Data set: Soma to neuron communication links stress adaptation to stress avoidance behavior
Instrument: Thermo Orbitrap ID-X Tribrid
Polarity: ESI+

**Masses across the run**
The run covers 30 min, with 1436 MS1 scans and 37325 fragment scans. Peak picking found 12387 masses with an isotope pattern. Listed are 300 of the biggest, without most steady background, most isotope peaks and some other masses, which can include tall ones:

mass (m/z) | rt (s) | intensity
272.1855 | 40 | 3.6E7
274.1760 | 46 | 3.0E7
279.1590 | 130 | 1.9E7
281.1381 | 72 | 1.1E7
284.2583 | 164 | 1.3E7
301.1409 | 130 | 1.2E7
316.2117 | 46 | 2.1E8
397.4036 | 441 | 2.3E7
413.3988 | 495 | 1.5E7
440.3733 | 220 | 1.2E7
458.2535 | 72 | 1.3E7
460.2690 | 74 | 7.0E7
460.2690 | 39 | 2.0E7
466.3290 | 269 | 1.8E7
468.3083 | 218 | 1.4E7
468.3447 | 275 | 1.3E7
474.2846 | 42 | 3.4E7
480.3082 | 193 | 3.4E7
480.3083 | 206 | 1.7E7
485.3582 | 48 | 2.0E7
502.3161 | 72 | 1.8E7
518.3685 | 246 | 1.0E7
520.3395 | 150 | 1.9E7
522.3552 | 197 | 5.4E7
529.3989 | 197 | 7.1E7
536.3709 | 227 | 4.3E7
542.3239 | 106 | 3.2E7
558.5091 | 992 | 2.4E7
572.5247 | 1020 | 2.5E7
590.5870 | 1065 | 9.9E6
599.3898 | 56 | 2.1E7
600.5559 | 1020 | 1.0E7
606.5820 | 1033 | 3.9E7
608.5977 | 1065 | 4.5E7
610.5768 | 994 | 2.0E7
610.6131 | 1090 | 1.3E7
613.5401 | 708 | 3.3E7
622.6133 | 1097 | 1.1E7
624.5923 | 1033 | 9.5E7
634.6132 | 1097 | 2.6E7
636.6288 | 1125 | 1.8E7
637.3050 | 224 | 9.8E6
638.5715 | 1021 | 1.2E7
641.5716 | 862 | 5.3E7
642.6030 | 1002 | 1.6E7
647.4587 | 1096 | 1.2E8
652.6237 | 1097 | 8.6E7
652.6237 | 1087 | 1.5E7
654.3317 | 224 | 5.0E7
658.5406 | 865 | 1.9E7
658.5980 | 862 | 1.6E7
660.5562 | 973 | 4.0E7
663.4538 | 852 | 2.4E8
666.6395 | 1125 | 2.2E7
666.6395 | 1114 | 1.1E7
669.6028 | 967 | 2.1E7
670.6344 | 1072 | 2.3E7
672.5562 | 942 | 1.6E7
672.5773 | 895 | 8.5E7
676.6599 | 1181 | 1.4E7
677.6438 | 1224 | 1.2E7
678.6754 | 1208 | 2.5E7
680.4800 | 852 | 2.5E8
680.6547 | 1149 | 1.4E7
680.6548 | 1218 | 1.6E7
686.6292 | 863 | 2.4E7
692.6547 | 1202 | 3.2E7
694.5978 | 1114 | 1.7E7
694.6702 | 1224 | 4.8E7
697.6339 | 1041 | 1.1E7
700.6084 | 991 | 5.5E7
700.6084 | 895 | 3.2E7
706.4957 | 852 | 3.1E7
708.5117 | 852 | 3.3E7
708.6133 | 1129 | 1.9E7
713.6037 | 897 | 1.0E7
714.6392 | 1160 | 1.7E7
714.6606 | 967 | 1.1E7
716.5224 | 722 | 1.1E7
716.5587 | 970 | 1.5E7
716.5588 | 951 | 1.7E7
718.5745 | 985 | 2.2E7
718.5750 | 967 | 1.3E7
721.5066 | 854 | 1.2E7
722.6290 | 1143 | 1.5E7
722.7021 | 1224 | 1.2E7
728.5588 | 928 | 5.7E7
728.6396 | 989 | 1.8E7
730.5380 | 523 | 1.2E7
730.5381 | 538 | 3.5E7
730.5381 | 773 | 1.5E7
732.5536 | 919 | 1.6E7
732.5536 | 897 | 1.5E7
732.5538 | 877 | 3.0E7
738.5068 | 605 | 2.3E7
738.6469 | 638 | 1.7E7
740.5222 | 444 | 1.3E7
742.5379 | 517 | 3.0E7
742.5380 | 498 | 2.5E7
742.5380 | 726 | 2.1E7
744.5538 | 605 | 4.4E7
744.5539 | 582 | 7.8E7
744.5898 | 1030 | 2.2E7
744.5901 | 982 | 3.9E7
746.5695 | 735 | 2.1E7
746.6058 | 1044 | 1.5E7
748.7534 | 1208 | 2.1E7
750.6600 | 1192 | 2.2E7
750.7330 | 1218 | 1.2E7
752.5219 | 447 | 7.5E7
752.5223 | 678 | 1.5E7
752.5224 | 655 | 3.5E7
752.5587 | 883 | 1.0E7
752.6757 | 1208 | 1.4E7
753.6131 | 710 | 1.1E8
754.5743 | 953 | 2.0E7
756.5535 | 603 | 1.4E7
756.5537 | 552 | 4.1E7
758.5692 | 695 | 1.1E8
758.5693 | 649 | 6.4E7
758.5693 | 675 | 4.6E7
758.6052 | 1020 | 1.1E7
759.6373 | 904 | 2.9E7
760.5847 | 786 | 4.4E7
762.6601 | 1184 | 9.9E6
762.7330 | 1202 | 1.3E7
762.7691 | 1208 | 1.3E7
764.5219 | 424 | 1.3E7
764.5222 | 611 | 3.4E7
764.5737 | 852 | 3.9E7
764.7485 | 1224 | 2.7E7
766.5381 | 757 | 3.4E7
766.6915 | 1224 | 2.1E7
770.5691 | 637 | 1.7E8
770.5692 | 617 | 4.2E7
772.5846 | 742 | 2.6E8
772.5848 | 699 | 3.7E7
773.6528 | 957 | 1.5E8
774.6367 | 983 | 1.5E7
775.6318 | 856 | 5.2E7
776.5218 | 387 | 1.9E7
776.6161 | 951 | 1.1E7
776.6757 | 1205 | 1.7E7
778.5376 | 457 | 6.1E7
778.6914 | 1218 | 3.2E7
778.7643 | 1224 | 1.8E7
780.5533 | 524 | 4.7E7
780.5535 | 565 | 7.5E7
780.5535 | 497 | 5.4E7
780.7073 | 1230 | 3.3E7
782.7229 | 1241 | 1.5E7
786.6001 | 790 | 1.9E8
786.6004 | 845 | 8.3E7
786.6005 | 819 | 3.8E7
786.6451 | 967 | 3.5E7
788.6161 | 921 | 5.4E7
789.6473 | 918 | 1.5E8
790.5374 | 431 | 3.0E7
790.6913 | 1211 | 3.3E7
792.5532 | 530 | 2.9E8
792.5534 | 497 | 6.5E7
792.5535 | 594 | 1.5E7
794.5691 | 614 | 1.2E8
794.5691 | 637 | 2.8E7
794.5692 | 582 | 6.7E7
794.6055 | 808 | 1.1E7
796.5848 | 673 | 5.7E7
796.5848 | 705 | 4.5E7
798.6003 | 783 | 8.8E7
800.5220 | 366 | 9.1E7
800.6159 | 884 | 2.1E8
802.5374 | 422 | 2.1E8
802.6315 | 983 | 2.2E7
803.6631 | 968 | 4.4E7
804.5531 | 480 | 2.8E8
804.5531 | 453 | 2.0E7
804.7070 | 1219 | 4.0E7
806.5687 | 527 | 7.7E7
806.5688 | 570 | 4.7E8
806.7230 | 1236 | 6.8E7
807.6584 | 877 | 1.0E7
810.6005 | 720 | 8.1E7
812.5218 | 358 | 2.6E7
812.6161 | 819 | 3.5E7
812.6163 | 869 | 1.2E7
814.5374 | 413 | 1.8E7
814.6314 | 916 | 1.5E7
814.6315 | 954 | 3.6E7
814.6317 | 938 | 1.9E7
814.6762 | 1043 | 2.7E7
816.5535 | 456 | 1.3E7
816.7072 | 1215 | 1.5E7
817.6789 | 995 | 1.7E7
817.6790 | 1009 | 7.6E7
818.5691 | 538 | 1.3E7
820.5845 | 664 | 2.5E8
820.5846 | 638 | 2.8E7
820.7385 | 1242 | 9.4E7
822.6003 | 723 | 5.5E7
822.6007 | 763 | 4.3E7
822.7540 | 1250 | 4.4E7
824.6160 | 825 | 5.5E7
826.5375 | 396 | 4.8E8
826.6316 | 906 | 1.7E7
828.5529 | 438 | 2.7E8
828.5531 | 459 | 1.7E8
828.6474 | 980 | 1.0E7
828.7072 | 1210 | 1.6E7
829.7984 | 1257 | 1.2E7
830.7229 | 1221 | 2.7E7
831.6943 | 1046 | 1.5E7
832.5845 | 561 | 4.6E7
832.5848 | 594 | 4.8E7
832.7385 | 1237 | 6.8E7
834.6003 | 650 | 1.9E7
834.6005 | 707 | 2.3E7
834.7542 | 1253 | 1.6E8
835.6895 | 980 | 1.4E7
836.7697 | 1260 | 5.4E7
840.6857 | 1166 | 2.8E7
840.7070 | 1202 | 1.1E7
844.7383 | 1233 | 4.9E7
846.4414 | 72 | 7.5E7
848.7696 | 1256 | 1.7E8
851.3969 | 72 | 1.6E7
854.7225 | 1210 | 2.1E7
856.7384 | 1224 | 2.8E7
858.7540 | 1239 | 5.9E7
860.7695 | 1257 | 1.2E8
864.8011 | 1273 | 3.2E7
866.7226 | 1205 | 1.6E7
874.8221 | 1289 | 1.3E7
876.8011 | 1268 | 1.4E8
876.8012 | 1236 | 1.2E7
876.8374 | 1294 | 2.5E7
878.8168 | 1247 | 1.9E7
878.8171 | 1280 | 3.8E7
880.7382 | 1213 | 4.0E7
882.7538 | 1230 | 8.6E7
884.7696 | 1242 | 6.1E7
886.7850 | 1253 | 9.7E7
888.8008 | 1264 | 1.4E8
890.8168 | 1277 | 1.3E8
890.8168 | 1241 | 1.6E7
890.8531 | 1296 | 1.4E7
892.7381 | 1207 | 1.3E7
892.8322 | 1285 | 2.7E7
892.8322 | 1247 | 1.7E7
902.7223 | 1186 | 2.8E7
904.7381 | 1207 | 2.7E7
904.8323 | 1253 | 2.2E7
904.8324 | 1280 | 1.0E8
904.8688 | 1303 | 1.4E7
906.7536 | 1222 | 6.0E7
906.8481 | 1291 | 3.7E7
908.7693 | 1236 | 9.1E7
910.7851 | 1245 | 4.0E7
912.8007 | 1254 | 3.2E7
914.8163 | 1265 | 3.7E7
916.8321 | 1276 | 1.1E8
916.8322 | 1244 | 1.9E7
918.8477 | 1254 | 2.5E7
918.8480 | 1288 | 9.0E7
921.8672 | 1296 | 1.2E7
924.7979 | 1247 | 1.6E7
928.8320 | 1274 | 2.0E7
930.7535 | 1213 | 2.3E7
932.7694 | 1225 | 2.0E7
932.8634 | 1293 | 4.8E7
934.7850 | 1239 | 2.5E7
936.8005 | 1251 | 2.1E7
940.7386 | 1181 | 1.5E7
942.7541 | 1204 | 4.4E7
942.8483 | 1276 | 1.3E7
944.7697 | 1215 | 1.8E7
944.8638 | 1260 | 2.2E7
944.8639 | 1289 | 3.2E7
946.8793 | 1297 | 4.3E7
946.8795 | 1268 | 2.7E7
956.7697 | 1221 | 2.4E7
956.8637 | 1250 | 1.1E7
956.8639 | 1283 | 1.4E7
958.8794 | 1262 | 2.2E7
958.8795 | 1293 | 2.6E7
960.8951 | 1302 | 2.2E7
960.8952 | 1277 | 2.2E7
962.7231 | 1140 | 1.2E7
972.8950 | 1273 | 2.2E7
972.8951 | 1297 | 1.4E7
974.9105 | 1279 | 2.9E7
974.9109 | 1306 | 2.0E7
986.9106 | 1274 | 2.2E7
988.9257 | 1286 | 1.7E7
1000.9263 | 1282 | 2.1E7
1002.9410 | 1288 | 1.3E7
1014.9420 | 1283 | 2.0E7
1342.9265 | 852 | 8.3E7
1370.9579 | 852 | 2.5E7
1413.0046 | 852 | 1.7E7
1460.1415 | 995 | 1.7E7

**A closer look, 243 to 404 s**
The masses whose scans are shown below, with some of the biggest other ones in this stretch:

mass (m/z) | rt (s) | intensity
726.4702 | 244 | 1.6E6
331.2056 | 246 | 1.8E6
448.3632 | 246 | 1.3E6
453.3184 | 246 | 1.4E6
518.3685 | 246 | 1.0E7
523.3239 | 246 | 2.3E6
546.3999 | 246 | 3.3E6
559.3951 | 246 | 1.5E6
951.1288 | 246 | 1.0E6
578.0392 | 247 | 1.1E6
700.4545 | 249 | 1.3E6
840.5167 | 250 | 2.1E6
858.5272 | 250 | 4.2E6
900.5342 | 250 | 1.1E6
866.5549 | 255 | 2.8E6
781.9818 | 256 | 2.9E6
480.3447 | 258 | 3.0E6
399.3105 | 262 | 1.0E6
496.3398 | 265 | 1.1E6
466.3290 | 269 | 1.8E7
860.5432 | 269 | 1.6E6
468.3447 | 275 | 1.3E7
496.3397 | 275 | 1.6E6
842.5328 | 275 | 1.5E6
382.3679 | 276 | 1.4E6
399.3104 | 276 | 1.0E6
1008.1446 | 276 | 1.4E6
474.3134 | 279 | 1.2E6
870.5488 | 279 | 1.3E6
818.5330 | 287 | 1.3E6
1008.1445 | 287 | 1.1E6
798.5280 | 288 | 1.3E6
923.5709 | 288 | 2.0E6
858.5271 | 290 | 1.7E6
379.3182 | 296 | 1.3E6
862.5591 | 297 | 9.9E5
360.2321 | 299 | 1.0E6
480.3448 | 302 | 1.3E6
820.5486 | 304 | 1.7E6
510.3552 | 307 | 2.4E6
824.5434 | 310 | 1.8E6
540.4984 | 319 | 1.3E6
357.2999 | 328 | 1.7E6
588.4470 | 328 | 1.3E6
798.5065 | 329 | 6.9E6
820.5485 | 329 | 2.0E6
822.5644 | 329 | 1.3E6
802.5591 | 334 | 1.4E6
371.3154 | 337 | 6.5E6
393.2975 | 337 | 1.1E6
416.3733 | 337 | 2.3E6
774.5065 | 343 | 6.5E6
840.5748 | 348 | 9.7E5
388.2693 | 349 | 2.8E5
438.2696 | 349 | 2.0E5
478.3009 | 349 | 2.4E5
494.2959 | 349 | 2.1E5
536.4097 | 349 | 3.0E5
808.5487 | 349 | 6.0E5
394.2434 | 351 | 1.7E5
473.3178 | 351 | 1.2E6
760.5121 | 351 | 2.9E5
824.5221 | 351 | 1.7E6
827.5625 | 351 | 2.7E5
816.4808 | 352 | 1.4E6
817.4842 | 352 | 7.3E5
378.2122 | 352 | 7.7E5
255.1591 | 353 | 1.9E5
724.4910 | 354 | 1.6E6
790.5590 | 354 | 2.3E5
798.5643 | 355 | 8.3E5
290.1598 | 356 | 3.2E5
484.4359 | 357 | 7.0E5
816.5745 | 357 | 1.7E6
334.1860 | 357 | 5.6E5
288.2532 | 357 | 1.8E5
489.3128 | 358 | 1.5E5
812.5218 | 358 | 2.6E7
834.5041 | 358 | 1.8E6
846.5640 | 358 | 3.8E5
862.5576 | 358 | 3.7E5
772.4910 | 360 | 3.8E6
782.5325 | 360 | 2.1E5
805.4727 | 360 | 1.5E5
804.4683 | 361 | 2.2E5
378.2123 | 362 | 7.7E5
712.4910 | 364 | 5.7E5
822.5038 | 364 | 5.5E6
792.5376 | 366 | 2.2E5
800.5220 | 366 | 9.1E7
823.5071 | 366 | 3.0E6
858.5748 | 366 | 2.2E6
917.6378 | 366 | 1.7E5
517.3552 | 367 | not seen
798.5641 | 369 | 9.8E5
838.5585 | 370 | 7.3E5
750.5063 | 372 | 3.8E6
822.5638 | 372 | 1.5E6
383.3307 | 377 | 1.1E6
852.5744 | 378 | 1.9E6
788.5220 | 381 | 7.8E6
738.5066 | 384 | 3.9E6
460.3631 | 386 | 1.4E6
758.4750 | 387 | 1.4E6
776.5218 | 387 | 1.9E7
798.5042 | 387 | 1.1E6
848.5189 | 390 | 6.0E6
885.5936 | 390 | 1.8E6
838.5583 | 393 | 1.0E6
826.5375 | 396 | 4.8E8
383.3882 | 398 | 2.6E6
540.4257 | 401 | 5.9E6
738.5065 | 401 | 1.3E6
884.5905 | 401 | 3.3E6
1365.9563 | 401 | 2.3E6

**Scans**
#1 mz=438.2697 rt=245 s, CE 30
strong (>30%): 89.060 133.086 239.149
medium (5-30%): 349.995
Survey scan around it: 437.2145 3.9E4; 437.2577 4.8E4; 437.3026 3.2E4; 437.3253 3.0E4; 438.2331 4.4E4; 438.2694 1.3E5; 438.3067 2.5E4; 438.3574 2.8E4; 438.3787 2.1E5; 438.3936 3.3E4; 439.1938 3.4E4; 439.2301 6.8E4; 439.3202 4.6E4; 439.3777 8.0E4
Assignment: Best ion formula, uncertain: C20H40NO9+. This ion alone may not settle the call. Confidence 0.68. The spectrum may be mixed.
Peak assignments: 239.149 C10H23O6+ loss of C10H17NO3 | 133.086 C6H13O3+ | 89.060 C4H9O2+

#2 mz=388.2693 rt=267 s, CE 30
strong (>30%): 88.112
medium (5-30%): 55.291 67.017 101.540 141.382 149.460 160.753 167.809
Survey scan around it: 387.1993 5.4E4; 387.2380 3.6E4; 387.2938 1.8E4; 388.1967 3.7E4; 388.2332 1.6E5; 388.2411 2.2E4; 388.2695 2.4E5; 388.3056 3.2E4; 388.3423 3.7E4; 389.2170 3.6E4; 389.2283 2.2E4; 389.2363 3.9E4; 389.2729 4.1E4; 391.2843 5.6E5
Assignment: Best ion formula, uncertain: C20H38NO6+. A better scan would help confirm this. Some main peaks are unassigned, so the spectrum may be mixed. The spectrum may be mixed.

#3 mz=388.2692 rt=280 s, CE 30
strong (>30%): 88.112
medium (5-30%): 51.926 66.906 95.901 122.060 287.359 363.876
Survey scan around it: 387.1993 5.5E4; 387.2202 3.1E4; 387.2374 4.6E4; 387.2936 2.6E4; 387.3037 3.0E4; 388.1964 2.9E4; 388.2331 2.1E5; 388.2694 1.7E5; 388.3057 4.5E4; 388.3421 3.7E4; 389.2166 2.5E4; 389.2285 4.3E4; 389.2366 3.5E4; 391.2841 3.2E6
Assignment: Best ion formula, uncertain: C20H38NO6+. Confidence 0.58. The spectrum may be mixed.
Peak assignments: 122.060 C7H8NO+ | 88.112 C5H14N+

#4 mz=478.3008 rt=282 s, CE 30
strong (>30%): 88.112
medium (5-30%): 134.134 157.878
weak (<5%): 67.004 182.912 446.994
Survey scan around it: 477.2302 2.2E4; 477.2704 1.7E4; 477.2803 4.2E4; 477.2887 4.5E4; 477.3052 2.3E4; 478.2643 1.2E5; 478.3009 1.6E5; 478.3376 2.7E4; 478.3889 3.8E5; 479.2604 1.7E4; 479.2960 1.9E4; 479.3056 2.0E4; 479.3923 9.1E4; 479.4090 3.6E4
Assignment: By mass alone: 88.112 C5H14N+. Formula candidates: C23H44NO9+, score 0.22. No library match. The spectrum may be mixed.

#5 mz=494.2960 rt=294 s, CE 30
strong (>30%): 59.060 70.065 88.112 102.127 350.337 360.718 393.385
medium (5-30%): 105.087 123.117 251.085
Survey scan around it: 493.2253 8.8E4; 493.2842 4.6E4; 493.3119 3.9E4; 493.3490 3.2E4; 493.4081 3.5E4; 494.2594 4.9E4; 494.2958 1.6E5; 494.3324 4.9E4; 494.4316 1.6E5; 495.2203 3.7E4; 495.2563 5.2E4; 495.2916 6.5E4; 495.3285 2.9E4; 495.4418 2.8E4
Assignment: By mass alone: 102.127 C6H16N+, 88.112 C5H14N+, 70.065 C4H8N+, 59.060 C2H7N2+. Commonly read as 70.065 (proline immonium), though other structures fit. Formula: undetermined. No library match. The spectrum may be mixed.

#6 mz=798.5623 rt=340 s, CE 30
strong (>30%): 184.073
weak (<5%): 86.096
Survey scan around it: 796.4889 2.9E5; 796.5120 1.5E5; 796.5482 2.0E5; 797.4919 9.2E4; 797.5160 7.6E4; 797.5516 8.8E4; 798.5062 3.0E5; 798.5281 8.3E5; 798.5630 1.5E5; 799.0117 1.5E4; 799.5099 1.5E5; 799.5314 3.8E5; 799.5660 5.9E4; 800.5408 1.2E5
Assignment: Lipid PC 36:4;O (C44H80NO9P, [M+H]+); chains and positions are not fixed. Confidence 0.98.
Peak assignments: 184.073 C5H15NO4P+

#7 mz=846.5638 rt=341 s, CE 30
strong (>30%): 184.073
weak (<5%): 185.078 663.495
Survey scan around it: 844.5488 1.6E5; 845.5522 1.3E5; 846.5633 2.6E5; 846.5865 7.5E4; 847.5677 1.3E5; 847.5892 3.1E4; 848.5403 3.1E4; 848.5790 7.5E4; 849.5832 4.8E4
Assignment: A weak lead: PC 40:7;O2, C48H82NO10P, [M+H-H2O]+. Confidence 0.64.
Peak assignments: 663.495 C36H72O8P+ loss of C12H9NO | 184.073 C5H15NO4P+

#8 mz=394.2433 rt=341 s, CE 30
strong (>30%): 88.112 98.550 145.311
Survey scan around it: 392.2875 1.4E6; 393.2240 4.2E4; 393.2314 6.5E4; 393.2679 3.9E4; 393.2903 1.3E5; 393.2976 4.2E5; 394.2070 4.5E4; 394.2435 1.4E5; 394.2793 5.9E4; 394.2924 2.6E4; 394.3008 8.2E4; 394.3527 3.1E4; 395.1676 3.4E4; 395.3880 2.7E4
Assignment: Best ion formula, uncertain: C18H36NO8+. This ion alone may not settle the call. The spectrum may be mixed.

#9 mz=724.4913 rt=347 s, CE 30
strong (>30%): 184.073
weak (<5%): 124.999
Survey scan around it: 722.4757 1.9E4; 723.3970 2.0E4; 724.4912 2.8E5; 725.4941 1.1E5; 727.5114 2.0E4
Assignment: [M+H]+ of PC 32:5, C40H70NO8P (rule-based lipid annotation). Only the total of carbons and double bonds is known.
Peak assignments: 184.073 C5H15NO4P+

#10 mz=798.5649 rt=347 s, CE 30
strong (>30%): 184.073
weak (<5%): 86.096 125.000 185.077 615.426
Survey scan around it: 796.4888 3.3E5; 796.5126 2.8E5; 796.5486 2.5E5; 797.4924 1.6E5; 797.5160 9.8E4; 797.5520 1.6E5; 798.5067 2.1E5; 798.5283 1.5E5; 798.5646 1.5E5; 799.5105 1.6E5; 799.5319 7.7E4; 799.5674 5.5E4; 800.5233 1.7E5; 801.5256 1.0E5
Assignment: Lipid PC 36:4;O (C44H80NO9P, [M+H]+); chains and positions are not fixed. Confidence 0.98.
Peak assignments: 184.073 C5H15NO4P+ | 86.096 C5H12N+

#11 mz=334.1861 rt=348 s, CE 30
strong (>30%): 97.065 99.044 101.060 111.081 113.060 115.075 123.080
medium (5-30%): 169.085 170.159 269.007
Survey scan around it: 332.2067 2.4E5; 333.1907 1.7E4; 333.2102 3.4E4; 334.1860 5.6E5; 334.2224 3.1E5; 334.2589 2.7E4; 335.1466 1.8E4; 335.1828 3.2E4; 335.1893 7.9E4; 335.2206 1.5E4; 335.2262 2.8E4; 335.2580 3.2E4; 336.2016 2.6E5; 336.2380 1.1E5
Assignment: The ion is C15H28NO7+. Confidence 0.97.
Peak assignments: 169.085 C9H13O3+ loss of C6H15NO4 | 123.080 C8H11O+ | 115.075 C6H11O2+ | 113.060 C6H9O2+ | 111.081 C7H11O+ | 101.060 C5H9O2+ | 99.044 C5H7O2+ | 97.065 C6H9O+

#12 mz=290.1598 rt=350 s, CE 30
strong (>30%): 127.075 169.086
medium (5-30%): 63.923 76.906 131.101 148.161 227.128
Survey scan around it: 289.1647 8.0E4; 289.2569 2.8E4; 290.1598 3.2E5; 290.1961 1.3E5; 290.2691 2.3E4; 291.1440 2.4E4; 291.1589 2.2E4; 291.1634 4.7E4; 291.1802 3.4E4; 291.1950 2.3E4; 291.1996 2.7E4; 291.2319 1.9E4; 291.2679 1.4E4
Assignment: Ion C13H24NO6+, likely [M+NH4]+ of C13H20O6; structure open. Confidence 0.91.
Peak assignments: 169.086 C9H13O3+ loss of C4H11NO3 | 127.075 C7H11O2+ loss of C6H13NO4

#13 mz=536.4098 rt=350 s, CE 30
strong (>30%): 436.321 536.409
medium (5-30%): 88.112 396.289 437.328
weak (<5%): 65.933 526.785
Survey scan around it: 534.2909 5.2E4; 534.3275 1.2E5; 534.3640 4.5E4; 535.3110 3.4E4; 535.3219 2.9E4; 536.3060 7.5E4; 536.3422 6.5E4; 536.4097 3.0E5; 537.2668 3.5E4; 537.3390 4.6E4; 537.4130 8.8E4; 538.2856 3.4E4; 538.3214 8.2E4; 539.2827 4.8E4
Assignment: Formula only (level 4): C35H53NO3, [M+H]+.
Peak assignments: 536.409 precursor | 437.328 C29H43NO2+• | 436.321 C29H42NO2+ loss of C6H12O | 396.289 C26H38NO2+ loss of C9H16O | 88.112 C5H14N+

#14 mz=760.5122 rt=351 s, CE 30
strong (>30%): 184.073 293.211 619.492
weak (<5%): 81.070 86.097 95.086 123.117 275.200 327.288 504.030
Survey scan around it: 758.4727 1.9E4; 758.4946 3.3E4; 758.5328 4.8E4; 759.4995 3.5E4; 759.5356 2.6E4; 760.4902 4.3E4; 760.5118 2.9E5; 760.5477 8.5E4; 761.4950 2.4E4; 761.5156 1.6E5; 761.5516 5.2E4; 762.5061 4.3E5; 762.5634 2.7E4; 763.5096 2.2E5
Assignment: The ion is C40H75NO10P+. Confidence 0.97. Class: Glycerophospholipids.
Peak assignments: 619.492 C38H67O6+ loss of C2H8NO4P | 327.288 C20H39O3+ | 293.211 C18H29O3+ | 275.200 C18H27O2+ | 184.073 C5H15NO4P+ | 123.117 C9H15+ | 95.086 C7H11+ | 86.097 C5H12N+ | 81.070 C6H9+

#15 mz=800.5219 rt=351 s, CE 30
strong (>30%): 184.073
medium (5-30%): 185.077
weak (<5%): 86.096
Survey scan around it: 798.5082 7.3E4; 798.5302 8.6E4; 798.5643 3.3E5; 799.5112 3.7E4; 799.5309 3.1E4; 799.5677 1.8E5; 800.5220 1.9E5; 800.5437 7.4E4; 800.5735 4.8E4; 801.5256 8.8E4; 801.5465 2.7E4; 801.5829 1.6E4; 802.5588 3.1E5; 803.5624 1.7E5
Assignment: phosphatidylcholine; PC 38:9; C46H74NO8P; [M+H]+. Only the total of carbons and double bonds is known.
Peak assignments: 184.073 C5H15NO4P+ | 86.096 C5H12N+

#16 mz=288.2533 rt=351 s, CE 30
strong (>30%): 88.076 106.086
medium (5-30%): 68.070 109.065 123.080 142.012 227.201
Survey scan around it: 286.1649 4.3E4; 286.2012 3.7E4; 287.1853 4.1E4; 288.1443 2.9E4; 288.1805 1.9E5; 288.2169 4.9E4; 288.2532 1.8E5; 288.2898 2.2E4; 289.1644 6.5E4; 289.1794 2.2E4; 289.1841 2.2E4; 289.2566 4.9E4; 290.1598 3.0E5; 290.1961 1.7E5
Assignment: [M+H]+ of C16H33NO3: Lauryl diethanolamide, CCCCCCCCCCCC(=O)N(CCO)CCO, or an isomer much like it. Confidence 0.96. Class: Fatty Acyls.
Chance of each structure for C16H33NO3 [M+H]+: Lauryl diethanolamide, CCCCCCCCCCCC(=O)N(CCO)CCO, p=0.15 | not listed, p=0.85
Peak assignments: 227.201 C14H27O2+ loss of C2H7NO | 123.080 C8H11O+ | 109.065 C7H9O+ | 106.086 C4H12NO2+ loss of C12H22O | 88.076 C4H10NO+

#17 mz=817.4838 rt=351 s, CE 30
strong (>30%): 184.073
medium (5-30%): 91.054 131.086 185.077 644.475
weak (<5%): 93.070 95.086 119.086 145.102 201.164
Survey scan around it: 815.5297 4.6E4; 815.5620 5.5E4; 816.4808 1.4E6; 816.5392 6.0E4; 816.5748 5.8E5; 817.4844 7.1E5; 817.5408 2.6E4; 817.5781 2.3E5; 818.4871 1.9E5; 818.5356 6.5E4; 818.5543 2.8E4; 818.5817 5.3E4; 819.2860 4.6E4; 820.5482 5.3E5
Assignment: By mass alone: 131.086 C10H11+, 91.054 C7H7+. Formula: undetermined. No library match.

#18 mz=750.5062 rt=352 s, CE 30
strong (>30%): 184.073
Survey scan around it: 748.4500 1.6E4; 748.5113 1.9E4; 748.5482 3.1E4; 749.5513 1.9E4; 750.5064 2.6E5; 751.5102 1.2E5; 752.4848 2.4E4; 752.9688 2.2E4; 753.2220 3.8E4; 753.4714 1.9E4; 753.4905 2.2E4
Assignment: phosphatidylcholine; PC 34:6; C42H72NO8P; [M+H]+.
Peak assignments: 184.073 C5H15NO4P+

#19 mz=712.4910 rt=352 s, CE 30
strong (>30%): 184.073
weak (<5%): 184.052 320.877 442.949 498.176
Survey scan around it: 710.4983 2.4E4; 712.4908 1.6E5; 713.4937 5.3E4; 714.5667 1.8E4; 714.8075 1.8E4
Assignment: The ion is C39H71NO8P+. Confidence 0.90. Class: Glycerophospholipids.
Peak assignments: 184.073 C5H15NO4P+

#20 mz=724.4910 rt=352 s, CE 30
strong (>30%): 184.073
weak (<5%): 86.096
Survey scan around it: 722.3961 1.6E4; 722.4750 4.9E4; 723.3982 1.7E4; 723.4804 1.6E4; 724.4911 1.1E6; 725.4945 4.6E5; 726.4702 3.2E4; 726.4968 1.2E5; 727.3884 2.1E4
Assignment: Ion C40H71NO8P+, likely [M+H]+ of C40H70NO8P; structure open. Confidence 0.98. Class: Glycerophospholipids.
Peak assignments: 184.073 C5H15NO4P+

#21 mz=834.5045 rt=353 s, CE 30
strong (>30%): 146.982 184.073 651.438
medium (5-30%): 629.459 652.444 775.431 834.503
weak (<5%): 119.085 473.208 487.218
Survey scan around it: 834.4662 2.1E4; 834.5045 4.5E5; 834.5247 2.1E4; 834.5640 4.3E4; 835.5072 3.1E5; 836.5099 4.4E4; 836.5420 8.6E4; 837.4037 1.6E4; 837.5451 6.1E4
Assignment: Best ion formula, uncertain: C47H74NNaO8P+.
Peak assignments: 834.503 precursor | 775.431 C44H65NaO8P+ loss of C3H9N | 652.444 C38H64NNaO4P+ loss of C9H10O4 | 146.982 C2H5NaO4P+

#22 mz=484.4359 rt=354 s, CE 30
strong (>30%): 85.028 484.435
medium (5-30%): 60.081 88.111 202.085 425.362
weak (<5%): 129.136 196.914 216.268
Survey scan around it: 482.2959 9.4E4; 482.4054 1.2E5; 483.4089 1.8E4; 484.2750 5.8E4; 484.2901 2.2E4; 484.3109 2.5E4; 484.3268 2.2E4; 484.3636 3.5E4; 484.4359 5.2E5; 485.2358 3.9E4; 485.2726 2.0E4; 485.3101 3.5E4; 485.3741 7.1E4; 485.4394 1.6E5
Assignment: acylcarnitine; CAR 22:0; C29H57NO4; [M+H]+.
Peak assignments: 484.435 precursor | 425.362 C26H49O4+ loss of C3H9N | 88.111 C5H14N+ | 85.028 C4H5O2+ | 60.081 C3H10N+

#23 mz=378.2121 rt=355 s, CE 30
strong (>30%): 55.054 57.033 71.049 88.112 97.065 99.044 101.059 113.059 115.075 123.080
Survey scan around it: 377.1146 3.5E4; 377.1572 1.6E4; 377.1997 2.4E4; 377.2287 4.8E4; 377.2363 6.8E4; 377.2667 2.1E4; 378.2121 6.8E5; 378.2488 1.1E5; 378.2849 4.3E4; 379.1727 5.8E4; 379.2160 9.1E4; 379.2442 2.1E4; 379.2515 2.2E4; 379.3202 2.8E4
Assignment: Best ion formula, uncertain: C17H32NO8+. Confidence 0.55.
Peak assignments: 123.080 C8H11O+ | 115.075 C6H11O2+ | 113.059 C6H9O2+ | 101.059 C5H9O2+ | 99.044 C5H7O2+ | 97.065 C6H9O+ | 88.112 C5H14N+ | 71.049 C4H7O+ | 57.033 C3H5O+ | 55.054 C4H7+

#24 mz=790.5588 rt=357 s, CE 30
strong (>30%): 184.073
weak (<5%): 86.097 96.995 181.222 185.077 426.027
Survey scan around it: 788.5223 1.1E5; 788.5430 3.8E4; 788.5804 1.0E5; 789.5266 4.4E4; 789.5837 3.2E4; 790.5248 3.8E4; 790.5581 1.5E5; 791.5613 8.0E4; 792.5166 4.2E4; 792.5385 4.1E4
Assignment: Ion C42H81NO10P+, likely [M+H]+ of C42H80NO10P; structure open. Confidence 0.94. Class: Glycerophospholipids.
Peak assignments: 184.073 C5H15NO4P+

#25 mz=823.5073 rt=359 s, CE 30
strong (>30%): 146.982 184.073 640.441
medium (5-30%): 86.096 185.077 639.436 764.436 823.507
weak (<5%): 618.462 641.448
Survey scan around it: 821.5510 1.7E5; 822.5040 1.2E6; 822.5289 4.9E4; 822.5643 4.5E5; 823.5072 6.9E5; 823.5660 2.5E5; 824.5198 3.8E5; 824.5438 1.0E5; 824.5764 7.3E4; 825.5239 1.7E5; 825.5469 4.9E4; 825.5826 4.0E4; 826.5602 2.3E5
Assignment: The ion is C46H74NNaO8P+. Confidence 0.96. Class: Glycerophospholipids. The selected precursor is its M+1 isotope peak.

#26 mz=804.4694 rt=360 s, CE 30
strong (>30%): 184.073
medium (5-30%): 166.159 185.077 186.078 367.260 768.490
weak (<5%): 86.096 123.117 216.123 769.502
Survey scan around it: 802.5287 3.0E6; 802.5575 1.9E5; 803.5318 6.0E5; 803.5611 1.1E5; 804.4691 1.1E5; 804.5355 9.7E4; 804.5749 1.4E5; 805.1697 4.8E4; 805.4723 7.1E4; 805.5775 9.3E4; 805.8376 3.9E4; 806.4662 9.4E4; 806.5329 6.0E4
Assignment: By mass alone: 166.159 C11H20N+. Formula: undetermined. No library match. The spectrum may be mixed.

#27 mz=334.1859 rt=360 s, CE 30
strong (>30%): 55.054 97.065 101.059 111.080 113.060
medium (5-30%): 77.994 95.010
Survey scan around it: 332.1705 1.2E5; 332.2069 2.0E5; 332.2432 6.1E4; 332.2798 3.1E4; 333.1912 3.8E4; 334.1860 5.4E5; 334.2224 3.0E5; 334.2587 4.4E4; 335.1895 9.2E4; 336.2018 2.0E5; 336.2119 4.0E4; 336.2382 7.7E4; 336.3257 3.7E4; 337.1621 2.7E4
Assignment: Ion C15H28NO7+, likely [M+NH4]+ of C15H24O7; structure open. A better scan would help confirm this. Confidence 0.75.
Peak assignments: 113.060 C6H9O2+ | 111.080 C7H11O+ | 101.059 C5H9O2+ | 97.065 C6H9O+ | 55.054 C4H7+

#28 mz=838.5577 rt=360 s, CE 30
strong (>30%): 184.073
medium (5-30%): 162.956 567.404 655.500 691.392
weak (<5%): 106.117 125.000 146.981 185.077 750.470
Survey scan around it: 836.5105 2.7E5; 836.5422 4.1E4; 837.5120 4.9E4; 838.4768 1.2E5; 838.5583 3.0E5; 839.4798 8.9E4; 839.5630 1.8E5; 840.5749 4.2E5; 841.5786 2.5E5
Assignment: Tentatively CCCCCCCCC=CCC=CC=CC(O)CCCC(=O)OCC(COP(=O)([O-])OCC[N+](C)(C)C)OC(=O)CCCCCCCCc1oc(CCC)c(C)c1C or a related isomer (C46H80NO10P, [M+H]+). Confidence 0.51. Class: Glycerophospholipids.
Peak assignments: 750.470 C41H69NO9P+ loss of C5H12O | 567.404 C36H55O5+ | 184.073 C5H15NO4P+

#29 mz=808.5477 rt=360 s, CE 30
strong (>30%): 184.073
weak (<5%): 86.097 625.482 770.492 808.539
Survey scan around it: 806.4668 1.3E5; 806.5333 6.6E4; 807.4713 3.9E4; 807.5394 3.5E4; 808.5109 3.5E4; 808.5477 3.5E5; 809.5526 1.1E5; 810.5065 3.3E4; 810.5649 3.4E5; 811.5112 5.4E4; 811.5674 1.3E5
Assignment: Best ion formula, uncertain: C45H79NO9P+.
Peak assignments: 808.539 precursor | 184.073 C5H15NO4P+

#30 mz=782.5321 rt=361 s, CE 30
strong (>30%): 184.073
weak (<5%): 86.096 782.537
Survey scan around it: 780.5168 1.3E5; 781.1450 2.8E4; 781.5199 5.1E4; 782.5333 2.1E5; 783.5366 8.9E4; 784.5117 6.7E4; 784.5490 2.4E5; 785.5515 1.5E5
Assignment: Best ion formula, uncertain: C43H77NO9P+.
Peak assignments: 782.537 precursor | 184.073 C5H15NO4P+

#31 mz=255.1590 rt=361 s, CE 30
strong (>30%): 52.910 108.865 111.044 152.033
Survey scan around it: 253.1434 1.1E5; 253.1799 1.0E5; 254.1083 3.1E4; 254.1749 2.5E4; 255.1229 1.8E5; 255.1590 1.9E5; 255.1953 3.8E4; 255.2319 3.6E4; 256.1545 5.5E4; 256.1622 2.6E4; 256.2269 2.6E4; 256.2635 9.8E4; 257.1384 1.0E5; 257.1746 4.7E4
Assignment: Best ion formula, uncertain: C14H23O4+. A better scan would help confirm this. Some main peaks are unassigned, so the spectrum may be mixed. The spectrum may be mixed.

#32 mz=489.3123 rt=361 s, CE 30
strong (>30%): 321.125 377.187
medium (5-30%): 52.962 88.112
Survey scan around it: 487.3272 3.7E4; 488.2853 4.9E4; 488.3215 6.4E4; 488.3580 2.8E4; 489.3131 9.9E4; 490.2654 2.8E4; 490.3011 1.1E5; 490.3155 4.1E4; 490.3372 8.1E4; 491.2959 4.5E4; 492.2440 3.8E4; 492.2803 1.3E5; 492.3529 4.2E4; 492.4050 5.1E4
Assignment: Ion C29H46O4P+, likely [M+H]+ of C29H45O4P; structure open. A better scan would help confirm this. Confidence 0.85.
Chance of each structure for C29H45O4P [M+H]+: bis(2,4-ditert-butylphenyl) methyl phosphate, COP(=O)(Oc1ccc(C(C)(C)C)cc1C(C)(C)C)Oc1ccc(C(C)(C)C)cc1C(C)(C)C, p=0.33 | not listed, p=0.67
Peak assignments: 377.187 C21H30O4P+ loss of C8H16 | 321.125 C17H22O4P+ loss of C12H24

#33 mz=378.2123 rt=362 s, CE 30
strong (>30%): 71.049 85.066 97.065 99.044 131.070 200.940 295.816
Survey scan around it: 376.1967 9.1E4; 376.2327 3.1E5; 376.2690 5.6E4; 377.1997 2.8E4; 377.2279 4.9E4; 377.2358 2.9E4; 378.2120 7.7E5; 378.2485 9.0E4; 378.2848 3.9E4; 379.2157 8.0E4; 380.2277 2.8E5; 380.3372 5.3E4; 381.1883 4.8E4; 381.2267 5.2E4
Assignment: Ion C17H32NO8+, likely [M+NH4]+ of C17H28O8; structure open. A better scan would help confirm this. Confidence 0.79.
Peak assignments: 131.070 C6H11O3+ | 99.044 C5H7O2+ | 97.065 C6H9O+ | 85.066 C5H9O+ | 71.049 C4H7O+

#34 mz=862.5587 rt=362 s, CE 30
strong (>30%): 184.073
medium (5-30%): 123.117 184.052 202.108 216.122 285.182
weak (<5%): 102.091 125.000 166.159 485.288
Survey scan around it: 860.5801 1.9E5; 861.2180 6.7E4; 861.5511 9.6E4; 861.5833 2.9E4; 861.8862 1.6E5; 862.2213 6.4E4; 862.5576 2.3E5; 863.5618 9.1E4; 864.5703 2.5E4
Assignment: Best ion formula, uncertain: C48H81NO10P+. Confidence 0.82.
Chance of each structure for C48H80NO10P [M+H]+: CCCCCC=CCC=CCC=CC=CC(=O)CCCC(=O)OC(COC(=O)CCCCCCCCc1oc(CCCCC)c(C)c1C)COP(=O)([O-])OCC[N+](C)(C)C, p=0.04 | CCCCCC=CCC=CCC=CC=CC(=O)CCCC(=O)OC(COC(=O)CCCCCCCCCCc1oc(CCC)c(C)c1C)COP(=O)([O-])OCC[N+](C)(C)C, p=0.04 | CCC=CC(O)CC=CC=CCC=CCC=CCCCC(=O)OC(COC(=O)CCCCCCCCc1oc(CCCCC)c(C)c1C)COP(=O)([O-])OCC[N+](C)(C)C, p=0.03 | CCCCCC=CCC=CCC=CC=CC(=O)CCCC(=O)OCC(COP(=O)([O-])OCC[N+](C)(C)C)OC(=O)CCCCCCCCc1oc(CCCCC)c(C)c1C, p=0.03 | not listed, p=0.86
Peak assignments: 285.182 C12H30O5P+ | 216.122 C10H18NO4+ | 202.108 C9H16NO4+ | 184.073 C5H15NO4P+ | 123.117 C9H15+ | 102.091 C5H12NO+

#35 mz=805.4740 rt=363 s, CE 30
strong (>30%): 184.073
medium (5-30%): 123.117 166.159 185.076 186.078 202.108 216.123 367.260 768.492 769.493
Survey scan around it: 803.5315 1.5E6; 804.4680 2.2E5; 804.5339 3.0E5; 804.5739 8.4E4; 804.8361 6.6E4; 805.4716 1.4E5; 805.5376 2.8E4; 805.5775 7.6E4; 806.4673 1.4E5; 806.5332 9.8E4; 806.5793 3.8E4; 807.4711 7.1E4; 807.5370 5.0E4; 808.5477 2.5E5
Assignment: By mass alone: 166.159 C11H20N+, 123.117 C9H15+. Formula: undetermined. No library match. The spectrum may be mixed.

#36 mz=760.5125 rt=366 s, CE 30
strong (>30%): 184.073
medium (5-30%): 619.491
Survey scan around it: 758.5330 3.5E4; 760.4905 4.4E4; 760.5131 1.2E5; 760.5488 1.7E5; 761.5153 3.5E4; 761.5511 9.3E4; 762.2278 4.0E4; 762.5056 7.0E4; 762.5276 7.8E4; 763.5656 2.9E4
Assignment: Best ion formula, uncertain: C40H75NO10P+. Confidence 0.78. Class: Glycerophospholipids. The spectrum may be mixed.
Peak assignments: 619.491 C38H67O6+ loss of C2H8NO4P | 184.073 C5H15NO4P+

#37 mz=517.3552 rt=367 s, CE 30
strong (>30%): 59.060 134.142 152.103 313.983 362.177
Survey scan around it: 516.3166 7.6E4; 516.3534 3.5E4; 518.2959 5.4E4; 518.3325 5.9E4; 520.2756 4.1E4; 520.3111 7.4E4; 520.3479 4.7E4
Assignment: Best ion formula, uncertain: C30H50N2O3P+. This ion alone may not settle the call.

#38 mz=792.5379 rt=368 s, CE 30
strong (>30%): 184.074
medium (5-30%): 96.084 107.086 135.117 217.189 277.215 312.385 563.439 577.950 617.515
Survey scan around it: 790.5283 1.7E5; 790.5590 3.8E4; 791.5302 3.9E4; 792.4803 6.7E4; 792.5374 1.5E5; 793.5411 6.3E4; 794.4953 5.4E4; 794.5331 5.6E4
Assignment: By mass alone: 135.117 C10H15+, 107.086 C8H11+. Formula: undetermined. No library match.

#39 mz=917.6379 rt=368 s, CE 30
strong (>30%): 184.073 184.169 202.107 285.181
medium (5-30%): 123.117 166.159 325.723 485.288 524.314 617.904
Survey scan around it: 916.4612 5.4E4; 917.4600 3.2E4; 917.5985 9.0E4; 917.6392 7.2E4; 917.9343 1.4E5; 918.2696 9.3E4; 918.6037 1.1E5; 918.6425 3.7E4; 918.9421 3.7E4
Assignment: By mass alone: 166.159 C11H20N+, 123.117 C9H15+. Formula: undetermined. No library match. The spectrum may be mixed.

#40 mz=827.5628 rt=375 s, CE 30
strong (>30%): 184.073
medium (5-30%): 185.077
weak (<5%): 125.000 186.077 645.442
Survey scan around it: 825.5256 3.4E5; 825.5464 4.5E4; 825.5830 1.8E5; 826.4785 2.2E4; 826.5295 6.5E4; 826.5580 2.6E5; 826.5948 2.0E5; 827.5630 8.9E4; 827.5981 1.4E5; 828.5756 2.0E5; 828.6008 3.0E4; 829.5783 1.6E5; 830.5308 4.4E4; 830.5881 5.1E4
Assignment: Best ion formula, uncertain: C45H81NO10P+. The selected precursor is its M+1 isotope peak. Confidence 0.72. The spectrum may be mixed.

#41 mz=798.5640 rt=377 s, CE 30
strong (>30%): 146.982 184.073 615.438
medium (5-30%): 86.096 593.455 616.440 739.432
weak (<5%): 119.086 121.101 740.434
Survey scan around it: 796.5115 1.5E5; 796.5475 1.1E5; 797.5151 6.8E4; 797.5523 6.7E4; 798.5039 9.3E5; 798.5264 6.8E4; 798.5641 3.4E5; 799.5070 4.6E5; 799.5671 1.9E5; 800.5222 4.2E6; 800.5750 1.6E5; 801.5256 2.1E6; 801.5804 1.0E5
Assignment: A weak lead: PC 36:4;O, C44H80NO9P, [M+H]+. Confidence 0.64. The spectrum may be mixed.
Peak assignments: 615.438 C34H64O7P+ loss of C10H17NO2 | 184.073 C5H15NO4P+ | 86.096 C5H12N+

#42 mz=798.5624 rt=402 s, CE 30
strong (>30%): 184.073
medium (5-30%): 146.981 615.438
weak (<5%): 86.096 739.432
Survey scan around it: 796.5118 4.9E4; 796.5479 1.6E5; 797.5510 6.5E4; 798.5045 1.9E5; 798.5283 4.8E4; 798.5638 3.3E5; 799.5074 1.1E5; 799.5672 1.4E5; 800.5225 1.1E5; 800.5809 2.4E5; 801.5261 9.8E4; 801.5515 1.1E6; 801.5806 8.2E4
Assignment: Lipid PC 36:4;O (C44H80NO9P, [M+H]+); chains and positions are not fixed. Confidence 0.94.
Peak assignments: 615.438 C34H64O7P+ loss of C10H17NO2 | 184.073 C5H15NO4P+ | 86.096 C5H12N+

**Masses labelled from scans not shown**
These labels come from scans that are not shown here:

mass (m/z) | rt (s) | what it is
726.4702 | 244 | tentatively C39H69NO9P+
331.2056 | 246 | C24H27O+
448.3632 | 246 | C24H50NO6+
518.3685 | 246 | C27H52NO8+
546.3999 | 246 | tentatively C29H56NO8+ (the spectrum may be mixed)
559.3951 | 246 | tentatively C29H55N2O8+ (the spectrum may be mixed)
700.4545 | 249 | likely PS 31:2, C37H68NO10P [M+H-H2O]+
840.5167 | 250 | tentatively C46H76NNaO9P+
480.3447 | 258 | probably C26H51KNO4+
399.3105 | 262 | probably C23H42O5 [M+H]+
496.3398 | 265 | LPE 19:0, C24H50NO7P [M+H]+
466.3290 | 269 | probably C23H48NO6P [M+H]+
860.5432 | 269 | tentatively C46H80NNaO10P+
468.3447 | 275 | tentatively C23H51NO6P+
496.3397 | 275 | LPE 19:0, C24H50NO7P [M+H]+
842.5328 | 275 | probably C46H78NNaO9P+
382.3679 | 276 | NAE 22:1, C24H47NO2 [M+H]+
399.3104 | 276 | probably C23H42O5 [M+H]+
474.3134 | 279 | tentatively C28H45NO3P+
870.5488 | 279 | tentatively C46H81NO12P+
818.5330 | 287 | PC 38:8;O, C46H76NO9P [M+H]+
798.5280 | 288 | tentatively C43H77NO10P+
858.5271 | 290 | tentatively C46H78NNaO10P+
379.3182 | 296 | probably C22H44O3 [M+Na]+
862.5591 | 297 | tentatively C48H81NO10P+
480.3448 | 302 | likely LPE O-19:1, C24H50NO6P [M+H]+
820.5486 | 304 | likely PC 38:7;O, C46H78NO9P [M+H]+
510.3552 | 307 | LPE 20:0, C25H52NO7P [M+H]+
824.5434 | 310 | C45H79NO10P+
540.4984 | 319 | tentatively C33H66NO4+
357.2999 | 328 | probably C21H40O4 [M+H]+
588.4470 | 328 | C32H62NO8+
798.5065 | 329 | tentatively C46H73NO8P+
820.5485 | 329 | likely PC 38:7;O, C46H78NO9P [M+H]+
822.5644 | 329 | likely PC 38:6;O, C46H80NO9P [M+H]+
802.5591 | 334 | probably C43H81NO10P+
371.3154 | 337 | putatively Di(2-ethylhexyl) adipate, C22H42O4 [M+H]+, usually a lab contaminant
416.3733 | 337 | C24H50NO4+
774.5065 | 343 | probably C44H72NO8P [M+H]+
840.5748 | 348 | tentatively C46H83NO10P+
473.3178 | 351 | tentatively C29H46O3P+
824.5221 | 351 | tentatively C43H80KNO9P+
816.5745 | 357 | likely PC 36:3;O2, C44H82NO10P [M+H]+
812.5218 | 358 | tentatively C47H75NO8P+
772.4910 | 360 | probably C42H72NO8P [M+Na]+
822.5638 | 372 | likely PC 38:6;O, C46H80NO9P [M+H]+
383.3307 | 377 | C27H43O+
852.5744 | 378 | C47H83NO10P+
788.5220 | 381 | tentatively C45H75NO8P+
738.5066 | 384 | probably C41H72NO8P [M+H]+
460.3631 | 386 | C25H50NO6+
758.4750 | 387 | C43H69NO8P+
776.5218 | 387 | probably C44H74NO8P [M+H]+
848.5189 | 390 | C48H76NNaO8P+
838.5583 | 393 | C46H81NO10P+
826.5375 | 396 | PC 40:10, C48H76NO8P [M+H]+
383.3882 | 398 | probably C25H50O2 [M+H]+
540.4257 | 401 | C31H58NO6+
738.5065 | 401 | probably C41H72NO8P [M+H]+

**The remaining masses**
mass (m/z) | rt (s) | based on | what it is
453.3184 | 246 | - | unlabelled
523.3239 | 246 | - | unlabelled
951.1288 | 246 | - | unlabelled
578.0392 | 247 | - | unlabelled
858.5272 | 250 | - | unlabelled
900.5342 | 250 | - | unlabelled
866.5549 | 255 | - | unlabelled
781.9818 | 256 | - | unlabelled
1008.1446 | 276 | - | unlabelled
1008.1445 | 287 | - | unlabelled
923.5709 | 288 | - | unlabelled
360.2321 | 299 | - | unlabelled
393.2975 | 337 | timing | probably [M+Na]+ of the molecule that gives 371.3154 (putatively Di(2-ethylhexyl) adipate), usually a lab contaminant
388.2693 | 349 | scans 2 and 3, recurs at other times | tentatively C20H38NO6+ (the spectrum may be mixed) (perhaps background, or a peak's tail)
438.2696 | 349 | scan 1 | tentatively C20H40NO9+ (the spectrum may be mixed)
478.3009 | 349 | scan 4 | unlabelled
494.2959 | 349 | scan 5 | unlabelled
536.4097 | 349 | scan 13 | probably C35H53NO3 [M+H]+
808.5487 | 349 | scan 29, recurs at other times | tentatively C45H79NO9P+ (perhaps background, or a peak's tail)
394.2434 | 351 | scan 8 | tentatively C18H36NO8+ (the spectrum may be mixed)
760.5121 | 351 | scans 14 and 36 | C40H75NO10P+
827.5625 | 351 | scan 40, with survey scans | probably an isotope peak of 826.5589
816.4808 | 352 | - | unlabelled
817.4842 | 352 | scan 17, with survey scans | probably an isotope peak of 816.4808
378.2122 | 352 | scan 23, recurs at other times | tentatively C17H32NO8+ (perhaps background, or a peak's tail)
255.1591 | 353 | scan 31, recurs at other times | tentatively C14H23O4+ (the spectrum may be mixed) (perhaps background, or a peak's tail)
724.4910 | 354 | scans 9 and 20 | PC 32:5, C40H70NO8P [M+H]+
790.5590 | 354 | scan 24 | probably C42H80NO10P [M+H]+
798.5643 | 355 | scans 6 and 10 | PC 36:4;O, C44H80NO9P [M+H]+
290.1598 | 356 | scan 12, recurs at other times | probably C13H20O6 [M+NH4]+ (perhaps background, or a peak's tail)
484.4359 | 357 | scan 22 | CAR 22:0, C29H57NO4 [M+H]+
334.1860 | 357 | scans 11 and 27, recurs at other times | probably C15H24O7 [M+NH4]+ (perhaps background, or a peak's tail)
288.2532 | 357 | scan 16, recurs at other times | Lauryl diethanolamide or an isomer, C16H33NO3 [M+H]+, usually a lab contaminant (perhaps background, or a peak's tail)
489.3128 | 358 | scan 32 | probably C29H45O4P [M+H]+
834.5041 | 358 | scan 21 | tentatively C47H74NNaO8P+
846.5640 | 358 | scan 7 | tentatively PC 40:7;O2, C48H82NO10P [M+H-H2O]+
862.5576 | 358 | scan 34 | tentatively C48H81NO10P+
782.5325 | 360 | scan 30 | tentatively C43H77NO9P+
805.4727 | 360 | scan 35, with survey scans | probably an isotope peak of 804.4683
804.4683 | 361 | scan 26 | unlabelled
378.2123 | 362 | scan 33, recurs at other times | probably C17H28O8 [M+NH4]+ (perhaps background, or a peak's tail)
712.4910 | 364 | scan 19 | C39H71NO8P+
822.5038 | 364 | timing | probably [M+Na]+ of the molecule that gives 800.5220 (PC 38:9)
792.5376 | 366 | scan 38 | unlabelled
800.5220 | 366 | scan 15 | PC 38:9, C46H74NO8P [M+H]+
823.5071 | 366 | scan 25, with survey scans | probably an isotope peak of 822.5038
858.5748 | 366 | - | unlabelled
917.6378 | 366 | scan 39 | unlabelled
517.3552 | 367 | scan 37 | tentatively C30H50N2O3P+ (not in the survey scan, so doubtful)
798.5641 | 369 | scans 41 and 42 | PC 36:4;O, C44H80NO9P [M+H]+
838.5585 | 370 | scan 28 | tentatively CCCCCCCCC=CCC=CC=CC(O)CCCC(=O)OCC(COP(=O)([O-])OCC[N+](C)(C)C)OC(=O)CCCCCCCCc1oc(CCC)c(C)c1C or an isomer, C46H80NO10P [M+H]+
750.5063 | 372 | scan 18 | PC 34:6, C42H72NO8P [M+H]+
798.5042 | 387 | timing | probably [M+Na]+ of the molecule that gives 776.5218 (C44H74NO8P)
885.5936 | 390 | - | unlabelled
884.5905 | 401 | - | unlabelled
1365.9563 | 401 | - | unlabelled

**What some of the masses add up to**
- At 337 s, 2 masses probably come from one molecule, putatively Di(2-ethylhexyl) adipate (C22H42O4), usually a lab contaminant: 371.3154 [M+H]+ and 393.2975 [M+Na]+.
- At 366 s, 2 masses probably come from one molecule, PC 38:9 (C46H74NO8P): 800.5220 [M+H]+ and 822.5038 [M+Na]+.
- At 387 s, 2 masses probably come from one molecule, C44H74NO8P: 776.5218 [M+H]+ and 798.5042 [M+Na]+.